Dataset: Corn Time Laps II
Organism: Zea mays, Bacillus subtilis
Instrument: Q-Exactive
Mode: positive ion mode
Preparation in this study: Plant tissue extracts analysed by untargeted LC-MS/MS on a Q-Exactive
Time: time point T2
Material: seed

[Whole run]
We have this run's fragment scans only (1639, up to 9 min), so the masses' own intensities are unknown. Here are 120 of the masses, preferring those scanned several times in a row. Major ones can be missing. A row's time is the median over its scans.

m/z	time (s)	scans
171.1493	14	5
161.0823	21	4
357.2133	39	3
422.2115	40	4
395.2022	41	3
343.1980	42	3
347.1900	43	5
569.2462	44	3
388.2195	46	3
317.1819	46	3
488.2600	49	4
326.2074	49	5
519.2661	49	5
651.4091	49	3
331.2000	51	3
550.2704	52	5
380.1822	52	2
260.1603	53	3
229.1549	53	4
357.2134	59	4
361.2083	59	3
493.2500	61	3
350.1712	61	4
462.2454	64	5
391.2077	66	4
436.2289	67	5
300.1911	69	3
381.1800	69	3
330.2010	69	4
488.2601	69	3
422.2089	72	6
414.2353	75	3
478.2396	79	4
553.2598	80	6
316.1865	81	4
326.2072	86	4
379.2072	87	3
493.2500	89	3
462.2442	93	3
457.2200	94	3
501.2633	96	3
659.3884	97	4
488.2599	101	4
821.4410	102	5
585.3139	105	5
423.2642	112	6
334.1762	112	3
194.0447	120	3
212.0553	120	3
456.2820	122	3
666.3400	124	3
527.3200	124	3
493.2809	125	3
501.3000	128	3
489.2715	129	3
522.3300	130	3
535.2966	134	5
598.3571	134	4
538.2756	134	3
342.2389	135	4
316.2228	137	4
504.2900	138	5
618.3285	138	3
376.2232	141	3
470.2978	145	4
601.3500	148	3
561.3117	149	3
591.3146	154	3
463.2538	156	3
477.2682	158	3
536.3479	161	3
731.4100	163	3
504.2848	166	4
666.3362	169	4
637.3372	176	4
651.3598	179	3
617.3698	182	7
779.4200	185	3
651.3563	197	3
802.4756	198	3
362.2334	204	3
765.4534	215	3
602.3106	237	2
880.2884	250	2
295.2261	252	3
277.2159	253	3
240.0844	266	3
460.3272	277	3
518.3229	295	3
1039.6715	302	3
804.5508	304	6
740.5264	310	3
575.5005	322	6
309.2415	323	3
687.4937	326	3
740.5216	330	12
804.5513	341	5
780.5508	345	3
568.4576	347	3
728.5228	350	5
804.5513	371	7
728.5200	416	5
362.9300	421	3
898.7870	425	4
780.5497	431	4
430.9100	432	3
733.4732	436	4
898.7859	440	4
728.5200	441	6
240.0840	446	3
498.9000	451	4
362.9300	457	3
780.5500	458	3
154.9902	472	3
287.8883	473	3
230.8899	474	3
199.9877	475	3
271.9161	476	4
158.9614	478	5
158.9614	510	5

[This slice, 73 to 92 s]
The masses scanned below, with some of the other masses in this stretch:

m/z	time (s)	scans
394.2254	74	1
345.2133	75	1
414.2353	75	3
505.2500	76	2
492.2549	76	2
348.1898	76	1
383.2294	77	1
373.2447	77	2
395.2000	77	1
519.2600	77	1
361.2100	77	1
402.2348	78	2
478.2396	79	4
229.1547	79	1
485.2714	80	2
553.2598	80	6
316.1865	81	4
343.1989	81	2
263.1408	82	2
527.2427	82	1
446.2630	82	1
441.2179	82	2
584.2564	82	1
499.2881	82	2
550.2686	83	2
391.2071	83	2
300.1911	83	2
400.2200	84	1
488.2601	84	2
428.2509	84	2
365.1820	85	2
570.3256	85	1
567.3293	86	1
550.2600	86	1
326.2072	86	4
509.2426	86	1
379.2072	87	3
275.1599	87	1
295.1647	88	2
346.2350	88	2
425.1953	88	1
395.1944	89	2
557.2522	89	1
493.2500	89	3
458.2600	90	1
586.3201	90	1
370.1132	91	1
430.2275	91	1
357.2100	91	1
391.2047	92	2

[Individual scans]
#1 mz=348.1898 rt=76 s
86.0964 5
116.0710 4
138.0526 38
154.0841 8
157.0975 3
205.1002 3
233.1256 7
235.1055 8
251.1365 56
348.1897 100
Likely formula C16H27N3O4 ([M+Na]+, ion C16H27N3NaO4+). Estimated probability 0.99.
Candidates for C16H27N3O4 [M+Na]+, with the chance of each: Ile-Pro-Pro, CCC(C)C(N)C(=O)N1CCCC1C(=O)N1CCCC1C(=O)O 38% | Leu-Pro-Pro, CC(C)CC(N)C(=O)N1CCCC1C(=O)N1CCCC1C(=O)O 35% | something else 27%
Assigned peaks: 86.0964 C5H12N+ | 116.0710 C5H10NO2+ | 138.0526 C5H9NNaO2+ | 154.0841 C6H13NNaO2+ (C10H14N2O2 lost) | 157.0975 C7H13N2O2+ (C9H14NNaO2 lost) | 233.1256 C11H18N2NaO2+ (C5H9NO2 lost) | 235.1055 C10H16N2NaO3+ (C6H11NO lost) | 251.1365 C11H20N2NaO3+ (C5H7NO lost) | 348.1897 C16H27N3NaO4+ (precursor)

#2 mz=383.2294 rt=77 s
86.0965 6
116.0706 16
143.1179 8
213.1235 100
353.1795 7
Likely formula C18H30N4O5 ([M+H]+, ion C18H31N4O5+). Estimated probability 1.00. Likely class: Polypeptides.
Candidates for C18H30N4O5 [M+H]+, with the chance of each: CCC(C)C(NC(=O)CN)C(=O)N1CCCC1C(=O)N1CCCC1C(=O)O (in silico) 9% | CC(C)CC(NC(=O)CN)C(=O)N1CCCC1C(=O)N1CCCC1C(=O)O (in silico) 8% | Ala-Val-Pro-Pro, CC(N)C(=O)NC(C(=O)N1CCCC1C(=O)N1CCCC1C(=O)O)C(C)C 3% | something else 80%
Assigned peaks: 86.0965 C5H12N+ | 116.0706 C5H10NO2+ | 143.1179 C7H15N2O+ | 213.1235 C10H17N2O3+ (C8H14N2O2 lost)

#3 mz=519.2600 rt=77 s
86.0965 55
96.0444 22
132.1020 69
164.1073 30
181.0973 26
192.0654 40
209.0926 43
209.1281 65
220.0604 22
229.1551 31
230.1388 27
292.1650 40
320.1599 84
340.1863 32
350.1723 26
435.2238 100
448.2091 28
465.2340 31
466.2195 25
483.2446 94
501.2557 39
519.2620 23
Fragments with one fitting formula: 86.0965 C5H12N+. Possible markers: 86.0965 (leucine or isoleucine immonium).

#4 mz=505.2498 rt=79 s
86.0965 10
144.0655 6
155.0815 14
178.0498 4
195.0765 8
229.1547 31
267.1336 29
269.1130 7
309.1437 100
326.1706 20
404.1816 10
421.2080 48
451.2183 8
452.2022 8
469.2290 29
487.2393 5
Tentative composition C21H37N4O10+. Estimated probability 0.77.
Assigned peaks: 86.0965 C5H12N+ | 144.0655 C6H10NO3+ | 155.0815 C7H11N2O2+ | 178.0498 C9H8NO3+ | 195.0765 C9H11N2O3+ | 229.1547 C11H21N2O3+ | 267.1336 C13H19N2O4+ | 269.1130 C12H17N2O5+ | 309.1437 C15H21N2O5+ (C6H16N2O5 lost) | 326.1706 C15H24N3O5+ (C6H13NO5 lost) | 404.1816 C20H26N3O6+ | 451.2183 C21H31N4O7+ (3 H2O lost) | 452.2022 C21H30N3O8+ (2 H2O + NH3 lost) | 469.2290 C21H33N4O8+ (2 H2O lost) | 487.2393 C21H35N4O9+ (H2O lost)

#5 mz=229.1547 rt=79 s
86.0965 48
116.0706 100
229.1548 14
Ion formula C11H21N2O3+; adduct and structure open. Estimated probability 1.00. Likely class: Carboxylic acids and derivatives. May be an in-source fragment.
Assigned peaks: 86.0965 C5H12N+ (C6H9NO3 lost) | 116.0706 C5H10NO2+ (C6H11NO lost) | 229.1548 C11H21N2O3+ (precursor)

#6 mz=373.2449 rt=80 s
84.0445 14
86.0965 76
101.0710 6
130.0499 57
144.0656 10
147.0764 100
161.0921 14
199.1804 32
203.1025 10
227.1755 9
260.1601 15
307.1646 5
Likely formula C17H32N4O5 ([M+H]+, ion C17H33N4O5+). Estimated probability 0.96.
Assigned peaks: 84.0445 C4H6NO+ | 86.0965 C5H12N+ | 101.0710 C4H9N2O+ | 130.0499 C5H8NO3+ | 144.0656 C6H10NO3+ | 147.0764 C5H11N2O3+ | 161.0921 C6H13N2O3+ | 199.1804 C11H23N2O+ (C6H10N2O4 lost) | 203.1025 C8H15N2O4+ (C9H18N2O lost) | 227.1755 C12H23N2O2+ (C5H10N2O3 lost) | 260.1601 C11H22N3O4+ (C6H11NO lost)

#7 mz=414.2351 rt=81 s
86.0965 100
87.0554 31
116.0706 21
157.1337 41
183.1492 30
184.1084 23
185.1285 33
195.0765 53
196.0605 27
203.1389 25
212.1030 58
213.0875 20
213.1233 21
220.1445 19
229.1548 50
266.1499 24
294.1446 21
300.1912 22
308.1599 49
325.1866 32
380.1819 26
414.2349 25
Likely formula C18H31N5O6 ([M+H]+, ion C18H32N5O6+). Estimated probability 0.82.
Assigned peaks: 86.0965 C5H12N+ | 87.0554 C3H7N2O+ | 116.0706 C5H10NO2+ | 157.1337 C8H17N2O+ | 183.1492 C10H19N2O+ | 184.1084 C8H14N3O2+ | 185.1285 C9H17N2O2+ | 195.0765 C9H11N2O3+ | 203.1389 C9H19N2O3+ | 212.1030 C9H14N3O3+ | 213.0875 C9H13N2O4+ | 213.1233 C10H17N2O3+ | 220.1445 C12H18N3O+ (C6H14N2O5 lost) | 229.1548 C11H21N2O3+ (C7H11N3O3 lost) | 266.1499 C13H20N3O3+ (C5H12N2O3 lost) | 294.1446 C14H20N3O4+ (C4H12N2O2 lost) | 300.1912 C14H26N3O4+ (C4H6N2O2 lost) | 308.1599 C15H22N3O4+ (C3H10N2O2 lost) | 325.1866 C15H25N4O4+ (C3H7NO2 lost) | 414.2349 C18H32N5O6+ (precursor)

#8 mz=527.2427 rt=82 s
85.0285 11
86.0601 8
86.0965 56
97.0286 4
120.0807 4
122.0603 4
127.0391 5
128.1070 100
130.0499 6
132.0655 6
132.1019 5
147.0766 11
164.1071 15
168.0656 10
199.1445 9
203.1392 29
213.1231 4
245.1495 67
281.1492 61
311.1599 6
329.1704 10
Precursor loses C12H20O10 to 203.1392. Fragments with one fitting formula: 132.0655 C5H10NO3+, 130.0499 C5H8NO3+, 86.0965 C5H12N+, 86.0601 C4H8NO+, 85.0285 C4H5O2+. Possible markers: 86.0965 (leucine or isoleucine immonium). Ranked ion formulas (unconfirmed): C21H39N2O13+, score 0.36.

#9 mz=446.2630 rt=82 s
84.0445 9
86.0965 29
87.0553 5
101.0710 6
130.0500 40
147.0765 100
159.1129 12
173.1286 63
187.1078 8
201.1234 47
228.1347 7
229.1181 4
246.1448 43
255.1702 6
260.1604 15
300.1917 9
Likely formula C19H35N5O7 ([M+H]+, ion C19H36N5O7+). Estimated probability 0.96.
Assigned peaks: 84.0445 C4H6NO+ | 86.0965 C5H12N+ | 87.0553 C3H7N2O+ | 101.0710 C4H9N2O+ | 130.0500 C5H8NO3+ | 147.0765 C5H11N2O3+ | 159.1129 C7H15N2O2+ | 173.1286 C8H17N2O2+ | 187.1078 C8H15N2O3+ | 201.1234 C9H17N2O3+ | 228.1347 C10H18N3O3+ | 229.1181 C10H17N2O4+ | 246.1448 C10H20N3O4+ | 255.1702 C13H23N2O3+ (C6H13N3O4 lost) | 260.1604 C11H22N3O4+ (C8H14N2O3 lost) | 300.1917 C14H26N3O4+ (C5H10N2O3 lost)

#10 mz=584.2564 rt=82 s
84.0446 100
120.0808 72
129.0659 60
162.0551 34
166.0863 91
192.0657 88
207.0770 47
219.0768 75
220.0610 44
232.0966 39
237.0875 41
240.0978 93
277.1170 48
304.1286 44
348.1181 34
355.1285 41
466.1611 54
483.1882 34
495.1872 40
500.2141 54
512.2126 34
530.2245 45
Precursor loses 3 H2O to 530.2245. Fragments with one fitting formula: 120.0808 C8H10N+, 84.0446 C4H6NO+. Possible markers: 120.0808 (phenylalanine immonium), 84.0446 (glutamate or glutamine fragment).

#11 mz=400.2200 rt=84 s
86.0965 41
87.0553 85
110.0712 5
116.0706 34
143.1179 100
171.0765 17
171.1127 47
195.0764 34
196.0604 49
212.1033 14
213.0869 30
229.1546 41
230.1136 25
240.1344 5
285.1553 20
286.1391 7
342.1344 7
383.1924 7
Likely formula C17H29N5O6 ([M+H]+, ion C17H30N5O6+). Estimated probability 0.97.
Candidates for C17H29N5O6 [M+H]+, with the chance of each: CC(C)CC(NC(=O)CN)C(=O)NC(CC(N)=O)C(=O)N1CCCC1C(=O)O (in silico) 13% | CCC(C)C(NC(=O)CN)C(=O)NC(CC(N)=O)C(=O)N1CCCC1C(=O)O (in silico) 3% | something else 84%
Assigned peaks: 86.0965 C5H12N+ | 87.0553 C3H7N2O+ | 110.0712 C5H8N3+ | 116.0706 C5H10NO2+ | 143.1179 C7H15N2O+ | 171.0765 C7H11N2O3+ | 171.1127 C8H15N2O2+ | 195.0764 C9H11N2O3+ | 196.0604 C9H10NO4+ | 212.1033 C9H14N3O3+ (C8H16N2O3 lost) | 213.0869 C9H13N2O4+ (C8H17N3O2 lost) | 229.1546 C11H21N2O3+ (C6H9N3O3 lost) | 230.1136 C9H16N3O4+ (C8H14N2O2 lost) | 240.1344 C11H18N3O3+ (C6H12N2O3 lost) | 285.1553 C12H21N4O4+ (C5H9NO2 lost) | 286.1391 C12H20N3O5+ (C5H10N2O lost) | 383.1924 C17H27N4O6+ (NH3 lost)

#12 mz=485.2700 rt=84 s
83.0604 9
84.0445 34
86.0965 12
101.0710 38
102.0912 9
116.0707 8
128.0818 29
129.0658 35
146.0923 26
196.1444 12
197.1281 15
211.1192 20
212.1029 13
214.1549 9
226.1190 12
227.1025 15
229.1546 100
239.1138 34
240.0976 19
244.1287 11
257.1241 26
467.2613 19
Likely formula C21H36N6O7 ([M+H]+, ion C21H37N6O7+). Estimated probability 0.93. Likely class: Polypeptides.
Candidates for C21H36N6O7 [M+H]+, with the chance of each: CC(C)CC(NC(=O)C(CCC(N)=O)NC(=O)C(N)CCC(N)=O)C(=O)N1CCCC1C(=O)O (in silico) 8% | CCC(C)C(NC(=O)C(CCC(N)=O)NC(=O)C(N)CCC(N)=O)C(=O)N1CCCC1C(=O)O (in silico) 3% | something else 89%
Assigned peaks: 83.0604 C4H7N2+ | 84.0445 C4H6NO+ | 86.0965 C5H12N+ | 101.0710 C4H9N2O+ | 102.0912 C5H12NO+ | 116.0707 C5H10NO2+ | 128.0818 C5H10N3O+ | 129.0658 C5H9N2O2+ | 146.0923 C5H12N3O2+ | 196.1444 C10H18N3O+ | 197.1281 C10H17N2O2+ | 212.1029 C9H14N3O3+ | 214.1549 C10H20N3O2+ | 226.1190 C10H16N3O3+ | 229.1546 C11H21N2O3+ | 240.0976 C10H14N3O4+ | 244.1287 C10H18N3O4+ | 257.1241 C10H17N4O4+ | 467.2613 C21H35N6O6+ (H2O lost)

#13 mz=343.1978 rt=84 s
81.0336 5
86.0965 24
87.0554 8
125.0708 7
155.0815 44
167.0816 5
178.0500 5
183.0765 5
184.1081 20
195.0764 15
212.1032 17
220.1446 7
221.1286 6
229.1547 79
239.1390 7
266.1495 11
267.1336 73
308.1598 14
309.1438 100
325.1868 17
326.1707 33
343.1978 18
Tentative composition C15H27N4O5+. Estimated probability 0.77.
Assigned peaks: 81.0336 C5H5O+ | 86.0965 C5H12N+ | 87.0554 C3H7N2O+ | 125.0708 C6H9N2O+ | 155.0815 C7H11N2O2+ (C8H16N2O3 lost) | 167.0816 C8H11N2O2+ (C7H16N2O3 lost) | 178.0500 C9H8NO3+ | 183.0765 C8H11N2O3+ (C7H16N2O2 lost) | 184.1081 C8H14N3O2+ (C7H13NO3 lost) | 195.0764 C9H11N2O3+ (C6H16N2O2 lost) | 212.1032 C9H14N3O3+ (C6H13NO2 lost) | 220.1446 C12H18N3O+ (C3H9NO4 lost) | 221.1286 C12H17N2O2+ (C3H10N2O3 lost) | 229.1547 C11H21N2O3+ (C4H6N2O2 lost) | 239.1390 C12H19N2O3+ (C3H8N2O2 lost) | 266.1495 C13H20N3O3+ (C2H7NO2 lost) | 267.1336 C13H19N2O4+ (C2H8N2O lost) | 308.1598 C15H22N3O4+ (H2O + NH3 lost) | 325.1868 C15H25N4O4+ (H2O lost) | 326.1707 C15H24N3O5+ (NH3 lost) | 343.1978 C15H27N4O5+ (precursor)

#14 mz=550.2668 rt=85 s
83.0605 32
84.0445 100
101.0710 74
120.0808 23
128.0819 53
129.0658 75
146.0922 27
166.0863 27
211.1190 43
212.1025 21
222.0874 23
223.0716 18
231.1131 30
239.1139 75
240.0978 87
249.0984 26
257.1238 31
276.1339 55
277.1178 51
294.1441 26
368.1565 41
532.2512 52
Fragments with one fitting formula: 129.0658 C5H9N2O2+, 120.0808 C8H10N+, 101.0710 C4H9N2O+, 84.0445 C4H6NO+, 83.0605 C4H7N2+. Possible markers: 120.0808 (phenylalanine immonium), 84.0445 (glutamate or glutamine fragment).

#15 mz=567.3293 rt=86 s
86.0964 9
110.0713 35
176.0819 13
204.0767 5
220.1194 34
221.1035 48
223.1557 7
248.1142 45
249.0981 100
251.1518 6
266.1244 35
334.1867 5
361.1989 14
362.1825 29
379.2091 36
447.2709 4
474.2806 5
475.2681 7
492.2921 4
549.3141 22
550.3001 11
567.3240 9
Fragments with one fitting formula: 86.0964 C5H12N+.

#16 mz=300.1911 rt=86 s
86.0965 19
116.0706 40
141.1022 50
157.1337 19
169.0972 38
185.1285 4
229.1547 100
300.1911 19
Tentatively Ala-Pro-Ile, CCC(C)C(NC(=O)C1CCCN1C(=O)C(C)N)C(=O)O or a related isomer (C14H25N3O4, [M+H]+). Estimated probability 0.52.
Candidates for C14H25N3O4 [M+H]+, with the chance of each: Ala-Pro-Ile, CCC(C)C(NC(=O)C1CCCN1C(=O)C(C)N)C(=O)O 29% | Ala-Ile-Pro, CCC(C)C(NC(=O)C(C)N)C(=O)N1CCCC1C(=O)O 9% | Ala-Pro-Leu, CC(C)CC(NC(=O)C1CCCN1C(=O)C(C)N)C(=O)O 6% | Ala-Leu-Pro, CC(C)CC(NC(=O)C(C)N)C(=O)N1CCCC1C(=O)O 4% | something else 52%
Assigned peaks: 86.0965 C5H12N+ | 116.0706 C5H10NO2+ (C9H16N2O2 lost) | 141.1022 C7H13N2O+ (C7H13NO3 lost) | 157.1337 C8H17N2O+ (C6H9NO3 lost) | 169.0972 C8H13N2O2+ (C6H13NO2 lost) | 185.1285 C9H17N2O2+ (C5H9NO2 lost) | 229.1547 C11H21N2O3+ (C3H5NO lost) | 300.1911 C14H26N3O4+ (precursor)

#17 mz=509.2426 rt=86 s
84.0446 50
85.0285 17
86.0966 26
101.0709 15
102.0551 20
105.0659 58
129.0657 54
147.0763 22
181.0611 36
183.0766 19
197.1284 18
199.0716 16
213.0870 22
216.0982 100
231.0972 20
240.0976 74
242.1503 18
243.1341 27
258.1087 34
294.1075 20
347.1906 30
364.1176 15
Precursor loses C6H10O5 to 347.1906. Fragments with one fitting formula: 147.0763 C5H11N2O3+, 129.0657 C5H9N2O2+, 102.0551 C4H8NO2+, 101.0709 C4H9N2O+, 86.0966 C5H12N+, 85.0285 C4H5O2+, 84.0446 C4H6NO+. Possible markers: 86.0966 (leucine or isoleucine immonium), 84.0446 (glutamate or glutamine fragment).

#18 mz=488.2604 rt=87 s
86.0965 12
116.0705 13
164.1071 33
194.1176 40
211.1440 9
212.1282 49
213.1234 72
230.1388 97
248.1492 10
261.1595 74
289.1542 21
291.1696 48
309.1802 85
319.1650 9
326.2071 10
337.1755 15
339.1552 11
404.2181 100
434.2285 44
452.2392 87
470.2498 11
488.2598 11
Likely formula C22H37N3O9 ([M+H]+, ion C22H38N3O9+). Estimated probability 0.85.
Candidates for C22H37N3O9 [M+H]+, with the chance of each: CC(C)CC(NCC(=O)C(O)C(O)C(O)CO)C(=O)N1CCCC1C(=O)N1CCCC1C(=O)O (in silico) 9% | CCC(C)C(NCC(=O)C(O)C(O)C(O)CO)C(=O)N1CCCC1C(=O)N1CCCC1C(=O)O (in silico) 5% | something else 86%
Assigned peaks: 86.0965 C5H12N+ | 116.0705 C5H10NO2+ | 164.1071 C10H14NO+ | 194.1176 C11H16NO2+ | 211.1440 C11H19N2O2+ | 212.1282 C11H18NO3+ | 213.1234 C10H17N2O3+ | 230.1388 C11H20NO4+ | 248.1492 C11H22NO5+ | 261.1595 C15H21N2O2+ | 291.1696 C16H23N2O3+ (C6H15NO6 lost) | 309.1802 C16H25N2O4+ (C6H13NO5 lost) | 326.2071 C16H28N3O4+ (C6H10O5 lost) | 337.1755 C17H25N2O5+ (C5H13NO4 lost) | 339.1552 C16H23N2O6+ (C6H15NO3 lost) | 404.2181 C21H30N3O5+ | 434.2285 C22H32N3O6+ (3 H2O lost) | 452.2392 C22H34N3O7+ (2 H2O lost) | 470.2498 C22H36N3O8+ (H2O lost) | 488.2598 C22H38N3O9+ (precursor)

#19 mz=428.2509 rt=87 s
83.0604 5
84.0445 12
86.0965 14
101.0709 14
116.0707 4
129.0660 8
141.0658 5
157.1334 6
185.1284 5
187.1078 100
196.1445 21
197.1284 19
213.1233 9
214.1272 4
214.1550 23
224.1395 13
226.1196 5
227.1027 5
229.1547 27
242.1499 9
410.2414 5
Likely formula C19H33N5O6 ([M+H]+, ion C19H34N5O6+). Estimated probability 0.71.
Assigned peaks: 83.0604 C4H7N2+ | 84.0445 C4H6NO+ | 86.0965 C5H12N+ | 101.0709 C4H9N2O+ | 116.0707 C5H10NO2+ | 129.0660 C5H9N2O2+ | 141.0658 C6H9N2O2+ | 157.1334 C8H17N2O+ | 185.1284 C9H17N2O2+ | 187.1078 C8H15N2O3+ | 196.1445 C10H18N3O+ | 197.1284 C10H17N2O2+ | 213.1233 C10H17N2O3+ | 214.1550 C10H20N3O2+ | 224.1395 C11H18N3O2+ | 226.1196 C10H16N3O3+ | 227.1027 C10H15N2O4+ | 229.1547 C11H21N2O3+ (C8H13N3O3 lost) | 242.1499 C11H20N3O3+ (C8H14N2O3 lost) | 410.2414 C19H32N5O5+ (H2O lost)

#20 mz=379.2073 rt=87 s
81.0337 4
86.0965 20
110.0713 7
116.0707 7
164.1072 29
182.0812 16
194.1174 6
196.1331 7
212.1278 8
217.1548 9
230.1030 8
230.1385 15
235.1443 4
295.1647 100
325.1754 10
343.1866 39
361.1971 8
Tentative composition C16H31N2O8+. Estimated probability 0.70.
Assigned peaks: 81.0337 C5H5O+ | 86.0965 C5H12N+ | 116.0707 C5H10NO2+ | 164.1072 C10H14NO+ | 182.0812 C9H12NO3+ | 194.1174 C11H16NO2+ | 196.1331 C11H18NO2+ (C5H13NO6 lost) | 212.1278 C11H18NO3+ (C5H13NO5 lost) | 217.1548 C10H21N2O3+ (C6H10O5 lost) | 230.1030 C10H16NO5+ (C6H15NO3 lost) | 230.1385 C11H20NO4+ (C5H11NO4 lost) | 235.1443 C13H19N2O2+ | 295.1647 C15H23N2O4+ | 325.1754 C16H25N2O5+ (3 H2O lost) | 343.1866 C16H27N2O6+ (2 H2O lost) | 361.1971 C16H29N2O7+ (H2O lost)

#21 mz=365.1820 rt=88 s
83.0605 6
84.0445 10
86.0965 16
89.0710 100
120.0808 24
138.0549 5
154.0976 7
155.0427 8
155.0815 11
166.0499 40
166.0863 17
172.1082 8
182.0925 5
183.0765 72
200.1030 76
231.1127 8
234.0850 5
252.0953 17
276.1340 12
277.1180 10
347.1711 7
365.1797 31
Likely formula C17H24N4O5 ([M+H]+, ion C17H25N4O5+). Estimated probability 0.83.
Candidates for C17H24N4O5 [M+H]+, with the chance of each: Ala-Gln-Phe, CC(N)C(=O)NC(CCC(N)=O)C(=O)NC(Cc1ccccc1)C(=O)O 49% | something else 51%
Assigned peaks: 83.0605 C4H7N2+ | 84.0445 C4H6NO+ | 86.0965 C5H12N+ | 89.0710 C3H9N2O+ | 120.0808 C8H10N+ | 138.0549 C7H8NO2+ | 154.0976 C7H12N3O+ | 155.0815 C7H11N2O2+ | 166.0499 C8H8NO3+ (C9H17N3O2 lost) | 166.0863 C9H12NO2+ (C8H13N3O3 lost) | 172.1082 C7H14N3O2+ (C10H11NO3 lost) | 182.0925 C8H12N3O2+ (C9H13NO3 lost) | 183.0765 C8H11N2O3+ (C9H14N2O2 lost) | 200.1030 C8H14N3O3+ (C9H11NO2 lost) | 231.1127 C13H15N2O2+ (C4H10N2O3 lost) | 276.1340 C14H18N3O3+ (C3H7NO2 lost) | 277.1180 C14H17N2O4+ (C3H8N2O lost) | 347.1711 C17H23N4O4+ (H2O lost) | 365.1797 C17H25N4O5+ (precursor)

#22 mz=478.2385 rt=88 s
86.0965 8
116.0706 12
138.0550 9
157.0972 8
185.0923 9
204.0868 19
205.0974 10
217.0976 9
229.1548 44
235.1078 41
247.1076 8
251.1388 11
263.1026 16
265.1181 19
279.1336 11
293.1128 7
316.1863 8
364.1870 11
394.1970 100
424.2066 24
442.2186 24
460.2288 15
Tentative composition C20H36N3O10+. Estimated probability 0.64.
Candidates for C20H35N3O10 [M+H]+, with the chance of each: CC(C)CC(NC(=O)C1CCCN1C(=O)C(CO)NCC(=O)C(O)C(O)C(O)CO)C(=O)O (in silico) 6% | CCC(C)C(NC(=O)C1CCCN1C(=O)C(CO)NCC(=O)C(O)C(O)C(O)CO)C(=O)O (in silico) 4% | something else 90%
Assigned peaks: 86.0965 C5H12N+ | 116.0706 C5H10NO2+ | 138.0550 C7H8NO2+ | 157.0972 C7H13N2O2+ | 185.0923 C8H13N2O3+ | 204.0868 C8H14NO5+ | 205.0974 C11H13N2O2+ | 217.0976 C12H13N2O2+ | 229.1548 C11H21N2O3+ | 235.1078 C12H15N2O3+ | 247.1076 C13H15N2O3+ | 251.1388 C13H19N2O3+ | 316.1863 C14H26N3O5+ (C6H10O5 lost) | 364.1870 C18H26N3O5+ | 394.1970 C19H28N3O6+ | 424.2066 C20H30N3O7+ (3 H2O lost) | 442.2186 C20H32N3O8+ (2 H2O lost) | 460.2288 C20H34N3O9+ (H2O lost)

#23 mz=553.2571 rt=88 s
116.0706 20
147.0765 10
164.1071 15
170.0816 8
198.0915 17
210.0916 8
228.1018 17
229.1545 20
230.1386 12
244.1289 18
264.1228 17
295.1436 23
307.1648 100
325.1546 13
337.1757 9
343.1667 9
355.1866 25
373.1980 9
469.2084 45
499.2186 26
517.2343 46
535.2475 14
Precursor loses H2O to 535.2475, 2 H2O to 517.2343, C12H20O10 to 229.1545. Fragments with one fitting formula: 116.0706 C5H10NO2+.

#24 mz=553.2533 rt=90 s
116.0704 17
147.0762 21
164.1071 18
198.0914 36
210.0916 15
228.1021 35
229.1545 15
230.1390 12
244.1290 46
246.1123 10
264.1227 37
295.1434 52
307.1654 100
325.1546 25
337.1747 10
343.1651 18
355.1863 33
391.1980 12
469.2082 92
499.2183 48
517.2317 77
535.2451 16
Precursor loses H2O to 535.2451, 2 H2O to 517.2317. Fragments with one fitting formula: 147.0762 C5H11N2O3+, 116.0704 C5H10NO2+. Ranked ion formulas (unconfirmed): C30H37N2O8+, score 0.22.

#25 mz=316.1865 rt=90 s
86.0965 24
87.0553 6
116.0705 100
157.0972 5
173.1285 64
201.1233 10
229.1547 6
Likely formula C14H25N3O5 ([M+H]+, ion C14H26N3O5+). Estimated probability 0.99. Likely class: Carboxylic acids and derivatives.
Candidates for C14H25N3O5 [M+H]+, with the chance of each: Ser-Ile-Pro, CCC(C)C(NC(=O)C(N)CO)C(=O)N1CCCC1C(=O)O 22% | Ser-Leu-Pro, CC(C)CC(NC(=O)C(N)CO)C(=O)N1CCCC1C(=O)O 17% | something else 61%
Assigned peaks: 86.0965 C5H12N+ | 87.0553 C3H7N2O+ | 116.0705 C5H10NO2+ | 157.0972 C7H13N2O2+ (C7H13NO3 lost) | 173.1285 C8H17N2O2+ (C6H9NO3 lost) | 201.1233 C9H17N2O3+ (C5H9NO2 lost) | 229.1547 C11H21N2O3+ (C3H5NO2 lost)

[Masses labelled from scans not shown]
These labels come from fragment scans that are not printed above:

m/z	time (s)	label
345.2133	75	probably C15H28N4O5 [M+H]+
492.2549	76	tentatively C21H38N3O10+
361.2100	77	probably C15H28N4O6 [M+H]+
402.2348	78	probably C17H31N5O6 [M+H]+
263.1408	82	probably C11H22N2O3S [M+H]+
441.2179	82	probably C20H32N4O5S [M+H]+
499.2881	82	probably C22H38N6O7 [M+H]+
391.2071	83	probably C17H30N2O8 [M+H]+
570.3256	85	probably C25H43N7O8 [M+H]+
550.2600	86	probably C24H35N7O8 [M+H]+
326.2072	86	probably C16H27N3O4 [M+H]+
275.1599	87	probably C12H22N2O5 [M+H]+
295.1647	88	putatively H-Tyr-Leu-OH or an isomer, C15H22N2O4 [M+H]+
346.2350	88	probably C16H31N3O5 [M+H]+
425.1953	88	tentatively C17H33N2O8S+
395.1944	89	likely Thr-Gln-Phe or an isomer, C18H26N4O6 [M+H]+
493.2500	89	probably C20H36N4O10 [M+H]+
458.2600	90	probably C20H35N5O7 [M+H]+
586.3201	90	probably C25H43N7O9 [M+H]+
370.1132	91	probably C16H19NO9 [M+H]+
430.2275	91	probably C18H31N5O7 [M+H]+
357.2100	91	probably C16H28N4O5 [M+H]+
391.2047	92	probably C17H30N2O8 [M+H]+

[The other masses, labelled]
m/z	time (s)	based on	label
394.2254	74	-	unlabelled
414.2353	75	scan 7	probably C18H31N5O6 [M+H]+
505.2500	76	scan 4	tentatively C21H37N4O10+
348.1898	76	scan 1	probably C16H27N3O4 [M+Na]+
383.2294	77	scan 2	probably C18H30N4O5 [M+H]+
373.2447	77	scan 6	probably C17H32N4O5 [M+H]+
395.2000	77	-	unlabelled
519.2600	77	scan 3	unlabelled
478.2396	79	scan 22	tentatively C20H36N3O10+
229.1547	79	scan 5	C11H21N2O3+
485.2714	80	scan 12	probably C21H36N6O7 [M+H]+
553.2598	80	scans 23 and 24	unlabelled
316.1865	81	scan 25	probably C14H25N3O5 [M+H]+
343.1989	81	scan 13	tentatively C15H27N4O5+
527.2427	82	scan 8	unlabelled
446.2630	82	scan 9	probably C19H35N5O7 [M+H]+
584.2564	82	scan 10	unlabelled
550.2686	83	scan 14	unlabelled
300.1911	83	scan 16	tentatively Ala-Pro-Ile or an isomer, C14H25N3O4 [M+H]+
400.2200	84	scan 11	probably C17H29N5O6 [M+H]+
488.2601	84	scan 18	probably C22H37N3O9 [M+H]+
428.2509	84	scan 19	probably C19H33N5O6 [M+H]+
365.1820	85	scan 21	probably C17H24N4O5 [M+H]+
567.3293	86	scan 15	unlabelled
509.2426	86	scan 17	unlabelled
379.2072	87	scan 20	tentatively C16H31N2O8+
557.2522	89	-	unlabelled